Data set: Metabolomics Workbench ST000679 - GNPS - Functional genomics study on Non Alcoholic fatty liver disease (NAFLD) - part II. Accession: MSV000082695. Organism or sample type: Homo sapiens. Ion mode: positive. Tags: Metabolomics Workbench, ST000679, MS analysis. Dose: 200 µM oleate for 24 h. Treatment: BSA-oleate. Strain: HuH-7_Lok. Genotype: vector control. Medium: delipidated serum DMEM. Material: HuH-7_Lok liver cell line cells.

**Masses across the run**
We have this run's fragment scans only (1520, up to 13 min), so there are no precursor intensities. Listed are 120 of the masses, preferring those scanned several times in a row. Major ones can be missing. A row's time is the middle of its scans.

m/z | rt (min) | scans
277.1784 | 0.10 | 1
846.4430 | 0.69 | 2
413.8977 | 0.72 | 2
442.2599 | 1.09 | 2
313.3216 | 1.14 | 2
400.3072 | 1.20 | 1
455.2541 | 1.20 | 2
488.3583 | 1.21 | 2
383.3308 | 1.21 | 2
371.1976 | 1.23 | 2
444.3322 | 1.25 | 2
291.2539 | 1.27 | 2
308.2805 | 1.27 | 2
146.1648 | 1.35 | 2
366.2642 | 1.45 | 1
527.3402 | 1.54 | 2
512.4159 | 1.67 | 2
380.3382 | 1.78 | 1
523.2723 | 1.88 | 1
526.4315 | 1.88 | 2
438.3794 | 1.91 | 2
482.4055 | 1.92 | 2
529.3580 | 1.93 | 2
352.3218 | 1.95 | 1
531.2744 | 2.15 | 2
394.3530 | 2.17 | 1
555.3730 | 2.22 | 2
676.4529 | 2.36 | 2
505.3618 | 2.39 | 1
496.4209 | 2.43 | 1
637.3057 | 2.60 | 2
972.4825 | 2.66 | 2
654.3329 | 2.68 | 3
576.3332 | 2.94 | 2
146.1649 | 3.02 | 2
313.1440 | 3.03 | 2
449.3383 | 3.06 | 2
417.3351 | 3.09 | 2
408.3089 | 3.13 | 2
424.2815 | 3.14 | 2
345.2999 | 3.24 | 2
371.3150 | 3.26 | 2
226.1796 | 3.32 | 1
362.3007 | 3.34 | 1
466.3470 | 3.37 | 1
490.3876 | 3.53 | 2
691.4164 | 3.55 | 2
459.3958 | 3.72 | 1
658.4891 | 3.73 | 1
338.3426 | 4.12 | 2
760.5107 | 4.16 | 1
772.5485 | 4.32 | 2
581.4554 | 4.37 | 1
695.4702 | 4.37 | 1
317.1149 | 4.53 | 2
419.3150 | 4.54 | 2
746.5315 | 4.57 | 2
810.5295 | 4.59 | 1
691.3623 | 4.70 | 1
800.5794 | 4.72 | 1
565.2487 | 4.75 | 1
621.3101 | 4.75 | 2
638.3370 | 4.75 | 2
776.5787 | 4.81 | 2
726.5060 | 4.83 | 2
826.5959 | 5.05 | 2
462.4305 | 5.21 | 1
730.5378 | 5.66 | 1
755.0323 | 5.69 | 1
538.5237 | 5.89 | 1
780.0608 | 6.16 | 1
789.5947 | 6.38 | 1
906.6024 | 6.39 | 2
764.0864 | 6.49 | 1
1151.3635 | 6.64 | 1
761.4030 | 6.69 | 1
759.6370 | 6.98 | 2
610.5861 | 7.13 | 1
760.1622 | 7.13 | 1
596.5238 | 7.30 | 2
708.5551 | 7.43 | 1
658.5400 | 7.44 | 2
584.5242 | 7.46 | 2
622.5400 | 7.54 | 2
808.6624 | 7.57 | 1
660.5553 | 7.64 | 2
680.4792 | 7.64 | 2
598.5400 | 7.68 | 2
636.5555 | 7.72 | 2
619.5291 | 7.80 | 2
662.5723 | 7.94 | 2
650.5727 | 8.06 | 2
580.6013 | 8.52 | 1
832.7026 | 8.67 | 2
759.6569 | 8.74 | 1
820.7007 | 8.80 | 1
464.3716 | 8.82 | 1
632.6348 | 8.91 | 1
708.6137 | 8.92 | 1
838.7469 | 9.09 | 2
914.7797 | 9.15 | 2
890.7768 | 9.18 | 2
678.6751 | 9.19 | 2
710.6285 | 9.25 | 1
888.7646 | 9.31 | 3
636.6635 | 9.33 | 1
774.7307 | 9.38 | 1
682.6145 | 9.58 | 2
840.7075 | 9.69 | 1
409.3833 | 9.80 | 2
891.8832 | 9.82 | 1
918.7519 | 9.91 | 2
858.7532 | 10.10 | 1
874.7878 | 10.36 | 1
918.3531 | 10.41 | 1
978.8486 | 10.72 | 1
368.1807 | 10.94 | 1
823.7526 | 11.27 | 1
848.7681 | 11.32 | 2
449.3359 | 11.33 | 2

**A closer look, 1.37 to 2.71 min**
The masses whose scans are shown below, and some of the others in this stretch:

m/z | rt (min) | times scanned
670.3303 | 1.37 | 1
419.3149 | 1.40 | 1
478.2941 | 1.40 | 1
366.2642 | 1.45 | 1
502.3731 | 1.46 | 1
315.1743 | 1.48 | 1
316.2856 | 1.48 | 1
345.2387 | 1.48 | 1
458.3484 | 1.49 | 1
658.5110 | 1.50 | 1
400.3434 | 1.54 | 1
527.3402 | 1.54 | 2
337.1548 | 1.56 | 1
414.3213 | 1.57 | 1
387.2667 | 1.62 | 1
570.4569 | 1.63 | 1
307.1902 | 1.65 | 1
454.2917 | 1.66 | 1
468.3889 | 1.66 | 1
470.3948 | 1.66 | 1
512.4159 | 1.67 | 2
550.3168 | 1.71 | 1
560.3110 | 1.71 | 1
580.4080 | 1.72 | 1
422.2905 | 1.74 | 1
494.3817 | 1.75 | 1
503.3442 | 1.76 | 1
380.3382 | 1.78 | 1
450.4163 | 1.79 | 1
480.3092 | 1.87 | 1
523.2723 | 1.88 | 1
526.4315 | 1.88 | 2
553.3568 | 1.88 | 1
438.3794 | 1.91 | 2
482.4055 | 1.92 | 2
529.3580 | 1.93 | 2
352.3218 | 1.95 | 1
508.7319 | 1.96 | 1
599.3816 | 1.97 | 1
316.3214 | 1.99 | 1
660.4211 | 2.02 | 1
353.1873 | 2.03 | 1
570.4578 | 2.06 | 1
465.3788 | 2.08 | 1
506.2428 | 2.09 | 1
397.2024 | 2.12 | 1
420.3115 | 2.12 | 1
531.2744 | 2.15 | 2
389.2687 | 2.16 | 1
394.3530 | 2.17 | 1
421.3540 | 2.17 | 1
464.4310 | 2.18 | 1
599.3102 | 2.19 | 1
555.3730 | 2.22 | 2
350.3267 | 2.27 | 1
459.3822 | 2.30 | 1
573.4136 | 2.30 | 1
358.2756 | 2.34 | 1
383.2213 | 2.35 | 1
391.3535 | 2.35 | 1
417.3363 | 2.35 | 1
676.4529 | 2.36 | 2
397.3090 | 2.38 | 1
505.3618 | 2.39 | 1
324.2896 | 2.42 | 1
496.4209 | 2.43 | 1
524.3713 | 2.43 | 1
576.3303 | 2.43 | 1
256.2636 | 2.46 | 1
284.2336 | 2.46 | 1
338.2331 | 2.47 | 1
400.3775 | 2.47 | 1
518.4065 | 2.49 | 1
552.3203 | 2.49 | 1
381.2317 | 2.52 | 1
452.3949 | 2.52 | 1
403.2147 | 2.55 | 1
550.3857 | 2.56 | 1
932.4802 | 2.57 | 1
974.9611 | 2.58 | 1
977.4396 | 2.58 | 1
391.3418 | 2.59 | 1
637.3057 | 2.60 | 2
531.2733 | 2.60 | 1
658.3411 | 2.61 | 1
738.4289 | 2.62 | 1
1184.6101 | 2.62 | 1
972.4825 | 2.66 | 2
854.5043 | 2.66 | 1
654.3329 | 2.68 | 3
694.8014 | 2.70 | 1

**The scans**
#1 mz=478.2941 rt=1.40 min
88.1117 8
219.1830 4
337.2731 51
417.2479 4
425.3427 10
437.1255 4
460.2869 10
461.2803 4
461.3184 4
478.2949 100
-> Level 3: LPE 18:2 | C23H44NO7P | [M+H]+. Double-bond position and branching are not determined.
Annotated peaks: 88.1117: C5H14N+; 337.2731: C21H37O3+; 478.2949: C23H45NO7P+ (precursor)

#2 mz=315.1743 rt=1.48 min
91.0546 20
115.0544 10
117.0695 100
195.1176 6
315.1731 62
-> Ion formula probably C23H23O+.
Annotated peaks: 91.0546: C7H7+; 115.0544: C9H7+; 117.0695: C9H9+; 195.1176: C15H15+; 315.1731: C23H23O+ (precursor)

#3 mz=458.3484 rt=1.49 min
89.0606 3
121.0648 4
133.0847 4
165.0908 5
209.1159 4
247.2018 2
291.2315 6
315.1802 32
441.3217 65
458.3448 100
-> C25H48NO6+; most likely C25H44O6 as [M+NH4]+. No structure assigned.
Annotated peaks: 121.0648: C8H9O+; 165.0908: C10H13O2+; 209.1159: C12H17O3+; 315.1802: C16H27O6+; 441.3217: C25H45O6+ loss of NH3; 458.3448: C25H48NO6+ (precursor)
Structure candidates for C25H44O6 [M+NH4]+, most likely first: CCCCCCC(C)(C)c1ccc(OCCOCCOCCOCCOCCO)cc1, p=50%; CCCCCCCCCc1ccc(OCCOCCOCCOCCOCCO)cc1, p=6%; CCC(C)CCC(CC)c1ccc(OCCOCCOCCOCCOCCO)cc1, p=4%; CCCCCC(C)(CC)c1ccc(OCCOCCOCCOCCOCCO)cc1, p=4%; not listed, p=36%

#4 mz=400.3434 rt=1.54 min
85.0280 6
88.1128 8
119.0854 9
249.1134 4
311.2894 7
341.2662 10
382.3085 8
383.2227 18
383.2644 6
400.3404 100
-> Ion formula probably C23H46NO4+.

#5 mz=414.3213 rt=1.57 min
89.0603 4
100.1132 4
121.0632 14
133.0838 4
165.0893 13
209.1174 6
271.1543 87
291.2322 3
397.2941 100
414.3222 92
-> C23H44NO5+; most likely C23H40O5 as [M+NH4]+. No structure assigned.
Annotated peaks: 209.1174: C12H17O3+; 271.1543: C14H23O5+; 397.2941: C23H41O5+ loss of NH3; 414.3222: C23H44NO5+ (precursor)

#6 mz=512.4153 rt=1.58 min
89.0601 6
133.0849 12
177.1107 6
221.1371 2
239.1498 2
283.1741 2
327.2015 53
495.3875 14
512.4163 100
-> C26H58NO8+; most likely C26H54O8 as [M+NH4]+. No structure assigned. Class: Organooxygen compounds.
Annotated peaks: 89.0601: C4H9O2+; 133.0849: C6H13O3+; 221.1371: C10H21O5+; 327.2015: C14H31O8+; 495.3875: C26H55O8+ loss of NH3; 512.4163: C26H58NO8+ (precursor)
Structure candidates for C26H54O8 [M+NH4]+, most likely first: Dodecylheptaglycol, CCCCCCCCCCCCOCCOCCOCCOCCOCCOCCOCCO, p=18%; CCCCCCCCCCC(C)OCCOCCOCCOCCOCCOCCOCCO (in silico), p=7%; CCCCCCCC(CCCC)OCCOCCOCCOCCOCCOCCOCCO, p=6%; not listed, p=69%

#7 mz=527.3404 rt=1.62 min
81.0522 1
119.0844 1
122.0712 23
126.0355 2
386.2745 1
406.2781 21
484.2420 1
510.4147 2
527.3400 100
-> C30H47N4O2S+; most likely C30H47N4O2S as [M]+. No structure assigned. Class: Diazines.
Annotated peaks: 122.0712: C6H8N3+; 406.2781: C24H40NO2S+; 527.3400: C30H47N4O2S+ (precursor)
Structure candidates for C30H47N4O2S [M]+, most likely first: CCCCCC=CCC=CCCCCCCCC(=O)OCCc1sc[n+](Cc2cnc(C)nc2N)c1C (in silico), p=13%; CCCCCC=CCC=CCCCCCCCC(=O)Nc1nc(C)ncc1C[n+]1csc(CCO)c1C (in silico), p=6%; not listed, p=81%

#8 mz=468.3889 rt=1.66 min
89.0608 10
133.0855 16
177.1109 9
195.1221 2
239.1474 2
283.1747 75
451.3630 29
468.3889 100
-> C24H54NO7+; most likely C24H50O7 as [M+NH4]+. No structure assigned.
Annotated peaks: 283.1747: C12H27O7+; 451.3630: C24H51O7+ loss of NH3; 468.3889: C24H54NO7+ (precursor)
Structure candidates for C24H50O7 [M+NH4]+, most likely first: Hexaethylene glycol monododecyl ether, CCCCCCCCCCCCOCCOCCOCCOCCOCCOCCO, p=45%; CCCCCCCCCCC(C)OCCOCCOCCOCCOCCOCCO (in silico), p=4%; CCCCCCCC(CCCC)OCCOCCOCCOCCOCCOCCO, p=3%; not listed, p=48%

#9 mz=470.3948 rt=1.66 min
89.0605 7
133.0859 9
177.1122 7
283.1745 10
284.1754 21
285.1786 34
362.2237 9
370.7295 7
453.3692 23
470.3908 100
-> Ion formula probably C24H54NO7+. The selected precursor is its M+2 isotope peak.

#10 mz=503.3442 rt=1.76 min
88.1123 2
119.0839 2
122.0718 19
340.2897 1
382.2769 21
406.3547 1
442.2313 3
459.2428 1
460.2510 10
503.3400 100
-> C28H47N4O2S+; most likely C28H47N4O2S as [M]+. No structure assigned. Class: Diazines.
Annotated peaks: 88.1123: C5H14N+; 122.0718: C6H8N3+; 382.2769: C22H40NO2S+; 503.3400: C28H47N4O2S+ (precursor)
Structure candidates for C28H47N4O2S [M]+, most likely first: CCCCCCCCCCCCCCCC(=O)OCCc1sc[n+](Cc2cnc(C)nc2N)c1C (in silico), p=16%; CCCCCCCCCCCCCCCC(=O)Nc1nc(C)ncc1C[n+]1csc(CCO)c1C (in silico), p=5%; not listed, p=79%

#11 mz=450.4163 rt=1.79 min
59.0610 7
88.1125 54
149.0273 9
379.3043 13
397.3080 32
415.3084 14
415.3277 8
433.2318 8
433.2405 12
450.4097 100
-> By mass alone: 88.1125 C5H14N+, 59.0610 C2H7N2+. No confident formula. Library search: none.

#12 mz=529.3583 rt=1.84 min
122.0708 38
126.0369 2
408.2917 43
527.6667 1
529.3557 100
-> C30H49N4O2S+; most likely C30H49N4O2S as [M]+. No structure assigned. Class: Diazines.
Annotated peaks: 122.0708: C6H8N3+; 126.0369: C6H8NS+; 529.3557: C30H49N4O2S+ (precursor)
Structure candidates for C30H49N4O2S [M]+, most likely first: CCCCCCCCC=CCCCCCCCC(=O)OCCc1sc[n+](Cc2cnc(C)nc2N)c1C (in silico), p=14%; not listed, p=86%

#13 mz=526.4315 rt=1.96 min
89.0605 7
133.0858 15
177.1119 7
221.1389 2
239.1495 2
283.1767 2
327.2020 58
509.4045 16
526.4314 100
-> C27H60NO8+; most likely C27H56O8 as [M+NH4]+. No structure assigned.
Annotated peaks: 327.2020: C14H31O8+; 509.4045: C27H57O8+ loss of NH3; 526.4314: C27H60NO8+ (precursor)

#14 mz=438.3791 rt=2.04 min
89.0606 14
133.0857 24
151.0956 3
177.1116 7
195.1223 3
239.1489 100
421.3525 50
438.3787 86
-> C23H52NO6+; most likely C23H48O6 as [M+NH4]+. No structure assigned.
Annotated peaks: 239.1489: C10H23O6+; 421.3525: C23H49O6+ loss of NH3; 438.3787: C23H52NO6+ (precursor)
Structure candidates for C23H48O6 [M+NH4]+, most likely first: 2-[2-[2-[2-(2-tridecoxyethoxy)ethoxy]ethoxy]ethoxy]ethanol, CCCCCCCCCCCCCOCCOCCOCCOCCOCCO, p=20%; CCCCCCCCCCCC(C)OCCOCCOCCOCCOCCO (in silico), p=8%; CC(C)CC(C)CCCC(C)CCOCCOCCOCCOCCOCCO, p=3%; not listed, p=69%

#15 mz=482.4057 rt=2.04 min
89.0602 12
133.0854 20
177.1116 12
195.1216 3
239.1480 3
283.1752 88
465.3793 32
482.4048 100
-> C25H56NO7+; most likely C25H52O7 as [M+NH4]+. No structure assigned.
Annotated peaks: 283.1752: C12H27O7+; 465.3793: C25H53O7+ loss of NH3; 482.4048: C25H56NO7+ (precursor)
Structure candidates for C25H52O7 [M+NH4]+, most likely first: CCCCCCCCCCCCCOCCOCCOCCOCCOCCOCCO, p=22%; CCCCCCCCCCCC(C)OCCOCCOCCOCCOCCOCCO (in silico), p=10%; not listed, p=68%

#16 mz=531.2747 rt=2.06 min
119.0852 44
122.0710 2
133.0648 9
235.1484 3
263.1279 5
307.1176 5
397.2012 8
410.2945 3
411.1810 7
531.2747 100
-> Ion formula probably C33H39O6+. Another ion of the same compound would help confirm this.
Annotated peaks: 119.0852: C9H11+; 133.0648: C9H9O+; 235.1484: C18H19+; 263.1279: C15H19O4+; 307.1176: C16H19O6+; 397.2012: C24H29O5+; 411.1810: C24H27O6+; 531.2747: C33H39O6+ (precursor)

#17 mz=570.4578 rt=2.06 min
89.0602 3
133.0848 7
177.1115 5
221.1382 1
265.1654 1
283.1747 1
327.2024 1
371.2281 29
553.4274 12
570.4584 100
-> C29H64NO9+; most likely C29H60O9 as [M+NH4]+. No structure assigned.
Annotated peaks: 89.0602: C4H9O2+; 177.1115: C8H17O4+; 221.1382: C10H21O5+; 327.2024: C14H31O8+; 371.2281: C16H35O9+; 553.4274: C29H61O9+ loss of NH3; 570.4584: C29H64NO9+ (precursor)
Structure candidates for C29H60O9 [M+NH4]+, most likely first: CCCCCCCCCCCC(C)OCCOCCOCCOCCOCCOCCOCCOCCO, p=23%; CCCCCCCCCCCCCOCCOCCOCCOCCOCCOCCOCCOCCO, p=6%; CCCCCCC(CCCCCC)OCCOCCOCCOCCOCCOCCOCCOCCO (in silico), p=3%; not listed, p=68%

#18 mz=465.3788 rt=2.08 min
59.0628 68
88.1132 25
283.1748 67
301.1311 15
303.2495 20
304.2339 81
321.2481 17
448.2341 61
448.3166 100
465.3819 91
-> The ion is C25H53O7+. Another ion of the same compound would help confirm this.

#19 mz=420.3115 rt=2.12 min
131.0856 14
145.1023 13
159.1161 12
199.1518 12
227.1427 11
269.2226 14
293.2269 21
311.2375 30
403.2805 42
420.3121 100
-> The ion is C25H42NO4+.

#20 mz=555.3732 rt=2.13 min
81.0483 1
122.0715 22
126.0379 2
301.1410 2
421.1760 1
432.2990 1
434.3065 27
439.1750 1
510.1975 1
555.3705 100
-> Ion formula probably C32H51N4O2S+.
Annotated peaks: 122.0715: C6H8N3+; 126.0379: C6H8NS+; 432.2990: C28H38N3O+; 555.3705: C32H51N4O2S+ (precursor)
Structure candidates for C32H51N4O2S [M]+, most likely first: CCCCCC=CCC=CCCCCCCCCCC(=O)OCCc1sc[n+](Cc2cnc(C)nc2N)c1C (in silico), p=11%; CCCCCC=CCC=CCCCCCCCCCC(=O)Nc1nc(C)ncc1C[n+]1csc(CCO)c1C (in silico), p=4%; not listed, p=85%

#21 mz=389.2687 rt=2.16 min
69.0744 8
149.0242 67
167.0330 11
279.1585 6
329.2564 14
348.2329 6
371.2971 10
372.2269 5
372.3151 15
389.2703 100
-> The ion is C24H37O4+. Another ion of the same compound would help confirm this.
Annotated peaks: 149.0242: C8H5O3+; 167.0330: C8H7O4+; 279.1585: C16H23O4+; 389.2703: C24H37O4+ (precursor)

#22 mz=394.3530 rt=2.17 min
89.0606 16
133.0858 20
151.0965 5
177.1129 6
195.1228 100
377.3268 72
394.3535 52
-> C21H48NO5+; most likely C21H44O5 as [M+NH4]+. No structure assigned.
Annotated peaks: 151.0965: C6H15O4+; 195.1228: C8H19O5+; 377.3268: C21H45O5+ loss of NH3; 394.3535: C21H48NO5+ (precursor)
Structure candidates for C21H44O5 [M+NH4]+, most likely first: 2-[2-[2-(2-tridecoxyethoxy)ethoxy]ethoxy]ethanol, CCCCCCCCCCCCCOCCOCCOCCOCCO, p=26%; 2-[2-[2-[2-(11-methyldodecoxy)ethoxy]ethoxy]ethoxy]ethanol, CC(C)CCCCCCCCCCOCCOCCOCCOCCO, p=3%; not listed, p=71%

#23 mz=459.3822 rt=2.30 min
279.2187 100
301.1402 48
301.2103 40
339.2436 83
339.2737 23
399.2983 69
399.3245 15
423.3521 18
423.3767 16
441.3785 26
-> Ion formula probably C30H51O3+. Another ion of the same compound would help confirm this.

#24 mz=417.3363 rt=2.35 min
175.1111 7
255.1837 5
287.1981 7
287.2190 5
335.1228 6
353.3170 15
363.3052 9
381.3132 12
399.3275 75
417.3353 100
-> Ion formula probably C27H45O3+. The call may need more than this one scan.
Annotated peaks: 175.1111: C12H15O+; 363.3052: C27H39+ loss of 3 H2O; 381.3132: C27H41O+ loss of 2 H2O; 399.3275: C27H43O2+ loss of H2O; 417.3353: C27H45O3+ (precursor)

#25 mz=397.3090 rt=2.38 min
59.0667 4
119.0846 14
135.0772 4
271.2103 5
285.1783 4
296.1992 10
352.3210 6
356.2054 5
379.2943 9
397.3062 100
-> By mass alone: 119.0846 C9H11+. No confident formula. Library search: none.

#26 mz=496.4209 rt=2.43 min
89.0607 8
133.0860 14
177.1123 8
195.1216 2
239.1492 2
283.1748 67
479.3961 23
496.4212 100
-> C26H58NO7+; most likely C26H54O7 as [M+NH4]+. No structure assigned.
Annotated peaks: 283.1748: C12H27O7+; 479.3961: C26H55O7+ loss of NH3; 496.4212: C26H58NO7+ (precursor)

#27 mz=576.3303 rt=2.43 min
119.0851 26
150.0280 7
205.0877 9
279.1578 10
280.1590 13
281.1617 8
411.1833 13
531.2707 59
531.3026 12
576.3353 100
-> Precursor loses C2H7N to 531.2707. By mass alone: 119.0851 C9H11+. No confident formula. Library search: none.

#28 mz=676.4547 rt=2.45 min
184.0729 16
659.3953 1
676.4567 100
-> C35H67NO9P+; most likely C35H66NO9P as [M+H]+. No structure assigned. A better scan would help confirm this.
Annotated peaks: 184.0729: C5H15NO4P+; 676.4567: C35H67NO9P+ (precursor)

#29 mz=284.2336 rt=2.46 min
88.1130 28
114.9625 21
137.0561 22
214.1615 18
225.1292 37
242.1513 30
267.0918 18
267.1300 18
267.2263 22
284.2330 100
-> By mass alone: 88.1130 C5H14N+. No confident formula. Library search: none.

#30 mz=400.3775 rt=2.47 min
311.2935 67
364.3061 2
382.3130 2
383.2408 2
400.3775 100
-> Ion formula probably C24H50NO3+.
Annotated peaks: 311.2935: C20H39O2+ loss of C4H11NO; 400.3775: C24H50NO3+ (precursor)

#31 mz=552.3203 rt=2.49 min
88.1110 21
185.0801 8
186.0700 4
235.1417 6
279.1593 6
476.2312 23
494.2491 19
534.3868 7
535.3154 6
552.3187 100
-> By mass alone: 88.1110 C5H14N+. No confident formula. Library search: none.

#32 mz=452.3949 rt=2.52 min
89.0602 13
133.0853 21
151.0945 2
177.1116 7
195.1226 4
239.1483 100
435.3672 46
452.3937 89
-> C24H54NO6+; most likely C24H50O6 as [M+NH4]+. No structure assigned.
Annotated peaks: 239.1483: C10H23O6+; 435.3672: C24H51O6+ loss of NH3; 452.3937: C24H54NO6+ (precursor)
Structure candidates for C24H50O6 [M+NH4]+, most likely first: CCCCCCCCCCCCCCOCCOCCOCCOCCOCCO, p=43%; CCCCCCCCCCCCC(C)OCCOCCOCCOCCOCCO (in silico), p=5%; not listed, p=52%

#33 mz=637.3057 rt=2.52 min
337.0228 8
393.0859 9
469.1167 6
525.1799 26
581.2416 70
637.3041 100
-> Ion formula probably C33H51O8P2+. Another ion of the same compound would help confirm this.
Annotated peaks: 337.0228: C11H15O8P2+; 393.0859: C15H23O8P2+; 469.1167: C21H27O8P2+; 525.1799: C25H35O8P2+; 581.2416: C29H43O8P2+ loss of C4H8; 637.3041: C33H51O8P2+ (precursor)

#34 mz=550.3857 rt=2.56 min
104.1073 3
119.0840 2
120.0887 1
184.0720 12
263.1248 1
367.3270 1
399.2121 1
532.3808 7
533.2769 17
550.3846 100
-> Lipid: LPC 20:1 (C28H56NO7P, [M+H]+). Double-bond position and branching are not determined.
Annotated peaks: 104.1073: C5H14NO+; 550.3846: C28H57NO7P+ (precursor)

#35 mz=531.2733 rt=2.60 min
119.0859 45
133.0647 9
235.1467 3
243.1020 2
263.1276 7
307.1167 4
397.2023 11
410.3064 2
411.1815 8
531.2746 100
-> Ion formula probably C33H39O6+. Another ion of the same compound would help confirm this.
Annotated peaks: 119.0859: C9H11+; 133.0647: C9H9O+; 235.1467: C18H19+; 243.1020: C15H15O3+; 263.1276: C15H19O4+; 307.1167: C16H19O6+; 397.2023: C24H29O5+; 411.1815: C24H27O6+; 531.2746: C33H39O6+ (precursor)

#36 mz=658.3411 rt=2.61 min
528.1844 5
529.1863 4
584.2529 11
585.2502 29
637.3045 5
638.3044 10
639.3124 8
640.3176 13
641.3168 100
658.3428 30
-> Precursor loses NH3 to 641.3168. Formula candidates: C36H52NO8S+ 0.15. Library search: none.

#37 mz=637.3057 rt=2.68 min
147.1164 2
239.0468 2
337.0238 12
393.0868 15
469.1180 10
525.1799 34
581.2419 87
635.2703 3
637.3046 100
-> Ion formula probably C33H51O8P2+. Another ion of the same compound would help confirm this.
Annotated peaks: 393.0868: C15H23O8P2+; 469.1180: C21H27O8P2+; 525.1799: C25H35O8P2+; 581.2419: C29H43O8P2+ loss of C4H8; 637.3046: C33H51O8P2+ (precursor)

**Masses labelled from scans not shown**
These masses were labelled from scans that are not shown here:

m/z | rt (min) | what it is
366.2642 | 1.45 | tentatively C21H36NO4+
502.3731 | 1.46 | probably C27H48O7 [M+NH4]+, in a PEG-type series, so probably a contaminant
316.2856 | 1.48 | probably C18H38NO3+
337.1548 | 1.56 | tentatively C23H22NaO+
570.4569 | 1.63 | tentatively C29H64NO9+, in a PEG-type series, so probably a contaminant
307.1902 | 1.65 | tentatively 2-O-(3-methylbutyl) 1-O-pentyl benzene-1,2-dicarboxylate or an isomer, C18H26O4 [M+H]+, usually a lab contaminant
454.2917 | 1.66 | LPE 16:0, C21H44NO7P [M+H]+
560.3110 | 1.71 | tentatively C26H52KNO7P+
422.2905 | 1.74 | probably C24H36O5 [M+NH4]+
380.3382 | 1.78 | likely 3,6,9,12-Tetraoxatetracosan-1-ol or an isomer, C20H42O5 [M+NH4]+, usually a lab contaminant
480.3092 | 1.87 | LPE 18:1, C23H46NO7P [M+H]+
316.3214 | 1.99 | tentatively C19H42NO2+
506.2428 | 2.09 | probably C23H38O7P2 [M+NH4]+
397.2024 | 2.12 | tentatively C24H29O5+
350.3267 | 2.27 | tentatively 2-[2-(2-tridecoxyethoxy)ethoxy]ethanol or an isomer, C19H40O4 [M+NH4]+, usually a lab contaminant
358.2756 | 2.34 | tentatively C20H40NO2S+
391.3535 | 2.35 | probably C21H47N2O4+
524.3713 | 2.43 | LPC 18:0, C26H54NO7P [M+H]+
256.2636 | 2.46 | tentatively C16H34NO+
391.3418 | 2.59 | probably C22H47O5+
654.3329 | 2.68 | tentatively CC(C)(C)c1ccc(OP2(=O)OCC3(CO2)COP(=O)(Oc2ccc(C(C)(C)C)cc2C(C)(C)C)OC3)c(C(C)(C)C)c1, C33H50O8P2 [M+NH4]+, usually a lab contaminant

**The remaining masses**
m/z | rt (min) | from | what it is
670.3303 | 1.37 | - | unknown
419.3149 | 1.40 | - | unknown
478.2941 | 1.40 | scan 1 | LPE 18:2, C23H44NO7P [M+H]+
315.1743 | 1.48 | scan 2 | tentatively C23H23O+
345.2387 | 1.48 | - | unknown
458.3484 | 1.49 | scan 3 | probably C25H44O6 [M+NH4]+, in a PEG-type series, so probably a contaminant
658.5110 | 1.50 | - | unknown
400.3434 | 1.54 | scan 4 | tentatively C23H46NO4+
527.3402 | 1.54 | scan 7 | probably C30H47N4O2S [M]+
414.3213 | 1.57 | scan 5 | probably C23H40O5 [M+NH4]+, in a PEG-type series, so probably a contaminant
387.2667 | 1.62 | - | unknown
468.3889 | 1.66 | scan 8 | probably C24H50O7 [M+NH4]+, in a PEG-type series, so probably a contaminant
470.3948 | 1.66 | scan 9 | perhaps an isotope peak of C24H54NO7+
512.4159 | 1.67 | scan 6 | probably C26H54O8 [M+NH4]+, in a PEG-type series, so probably a contaminant
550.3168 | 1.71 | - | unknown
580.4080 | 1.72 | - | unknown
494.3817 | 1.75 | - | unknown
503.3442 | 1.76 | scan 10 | probably C28H47N4O2S [M]+
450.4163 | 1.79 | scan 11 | unknown
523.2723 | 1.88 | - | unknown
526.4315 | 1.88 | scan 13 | probably C27H56O8 [M+NH4]+, in a PEG-type series, so probably a contaminant
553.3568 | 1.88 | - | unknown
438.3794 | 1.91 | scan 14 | probably C23H48O6 [M+NH4]+, in a PEG-type series, so probably a contaminant
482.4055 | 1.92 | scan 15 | probably C25H52O7 [M+NH4]+, in a PEG-type series, so probably a contaminant
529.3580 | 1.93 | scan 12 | probably C30H49N4O2S [M]+
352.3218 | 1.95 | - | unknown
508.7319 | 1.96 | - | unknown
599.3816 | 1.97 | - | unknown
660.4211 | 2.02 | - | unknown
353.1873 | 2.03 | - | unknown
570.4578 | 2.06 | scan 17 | probably C29H60O9 [M+NH4]+, in a PEG-type series, so probably a contaminant
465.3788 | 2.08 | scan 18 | probably C25H53O7+, in a PEG-type series, so probably a contaminant
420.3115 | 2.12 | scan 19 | probably C25H42NO4+
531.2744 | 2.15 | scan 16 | tentatively C33H39O6+
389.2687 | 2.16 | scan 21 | probably C24H37O4+
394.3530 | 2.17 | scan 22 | probably C21H44O5 [M+NH4]+, in a PEG-type series, so probably a contaminant
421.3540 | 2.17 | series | likely a PEG-type polymer or detergent, in a series with steps of C2H4O
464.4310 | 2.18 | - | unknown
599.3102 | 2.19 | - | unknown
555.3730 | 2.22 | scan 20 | tentatively C32H51N4O2S+
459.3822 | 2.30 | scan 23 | tentatively C30H51O3+
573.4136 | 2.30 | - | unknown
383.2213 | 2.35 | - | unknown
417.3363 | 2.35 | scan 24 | tentatively C27H45O3+
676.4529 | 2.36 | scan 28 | probably C35H66NO9P [M+H]+
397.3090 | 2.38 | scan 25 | unknown
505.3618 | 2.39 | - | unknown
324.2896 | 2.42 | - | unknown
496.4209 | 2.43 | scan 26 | probably C26H54O7 [M+NH4]+, in a PEG-type series, so probably a contaminant
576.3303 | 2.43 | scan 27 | unknown
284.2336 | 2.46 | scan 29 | unknown
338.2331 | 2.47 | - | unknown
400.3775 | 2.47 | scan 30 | tentatively C24H50NO3+
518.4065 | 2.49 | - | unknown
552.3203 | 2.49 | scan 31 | unknown
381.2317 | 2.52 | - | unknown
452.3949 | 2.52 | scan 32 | probably C24H50O6 [M+NH4]+, in a PEG-type series, so probably a contaminant
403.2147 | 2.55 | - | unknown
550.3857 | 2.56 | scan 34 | LPC 20:1, C28H56NO7P [M+H]+
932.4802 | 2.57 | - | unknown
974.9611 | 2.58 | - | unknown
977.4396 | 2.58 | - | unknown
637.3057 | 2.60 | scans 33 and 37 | tentatively C33H51O8P2+
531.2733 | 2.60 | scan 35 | tentatively C33H39O6+
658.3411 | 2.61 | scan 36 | unknown
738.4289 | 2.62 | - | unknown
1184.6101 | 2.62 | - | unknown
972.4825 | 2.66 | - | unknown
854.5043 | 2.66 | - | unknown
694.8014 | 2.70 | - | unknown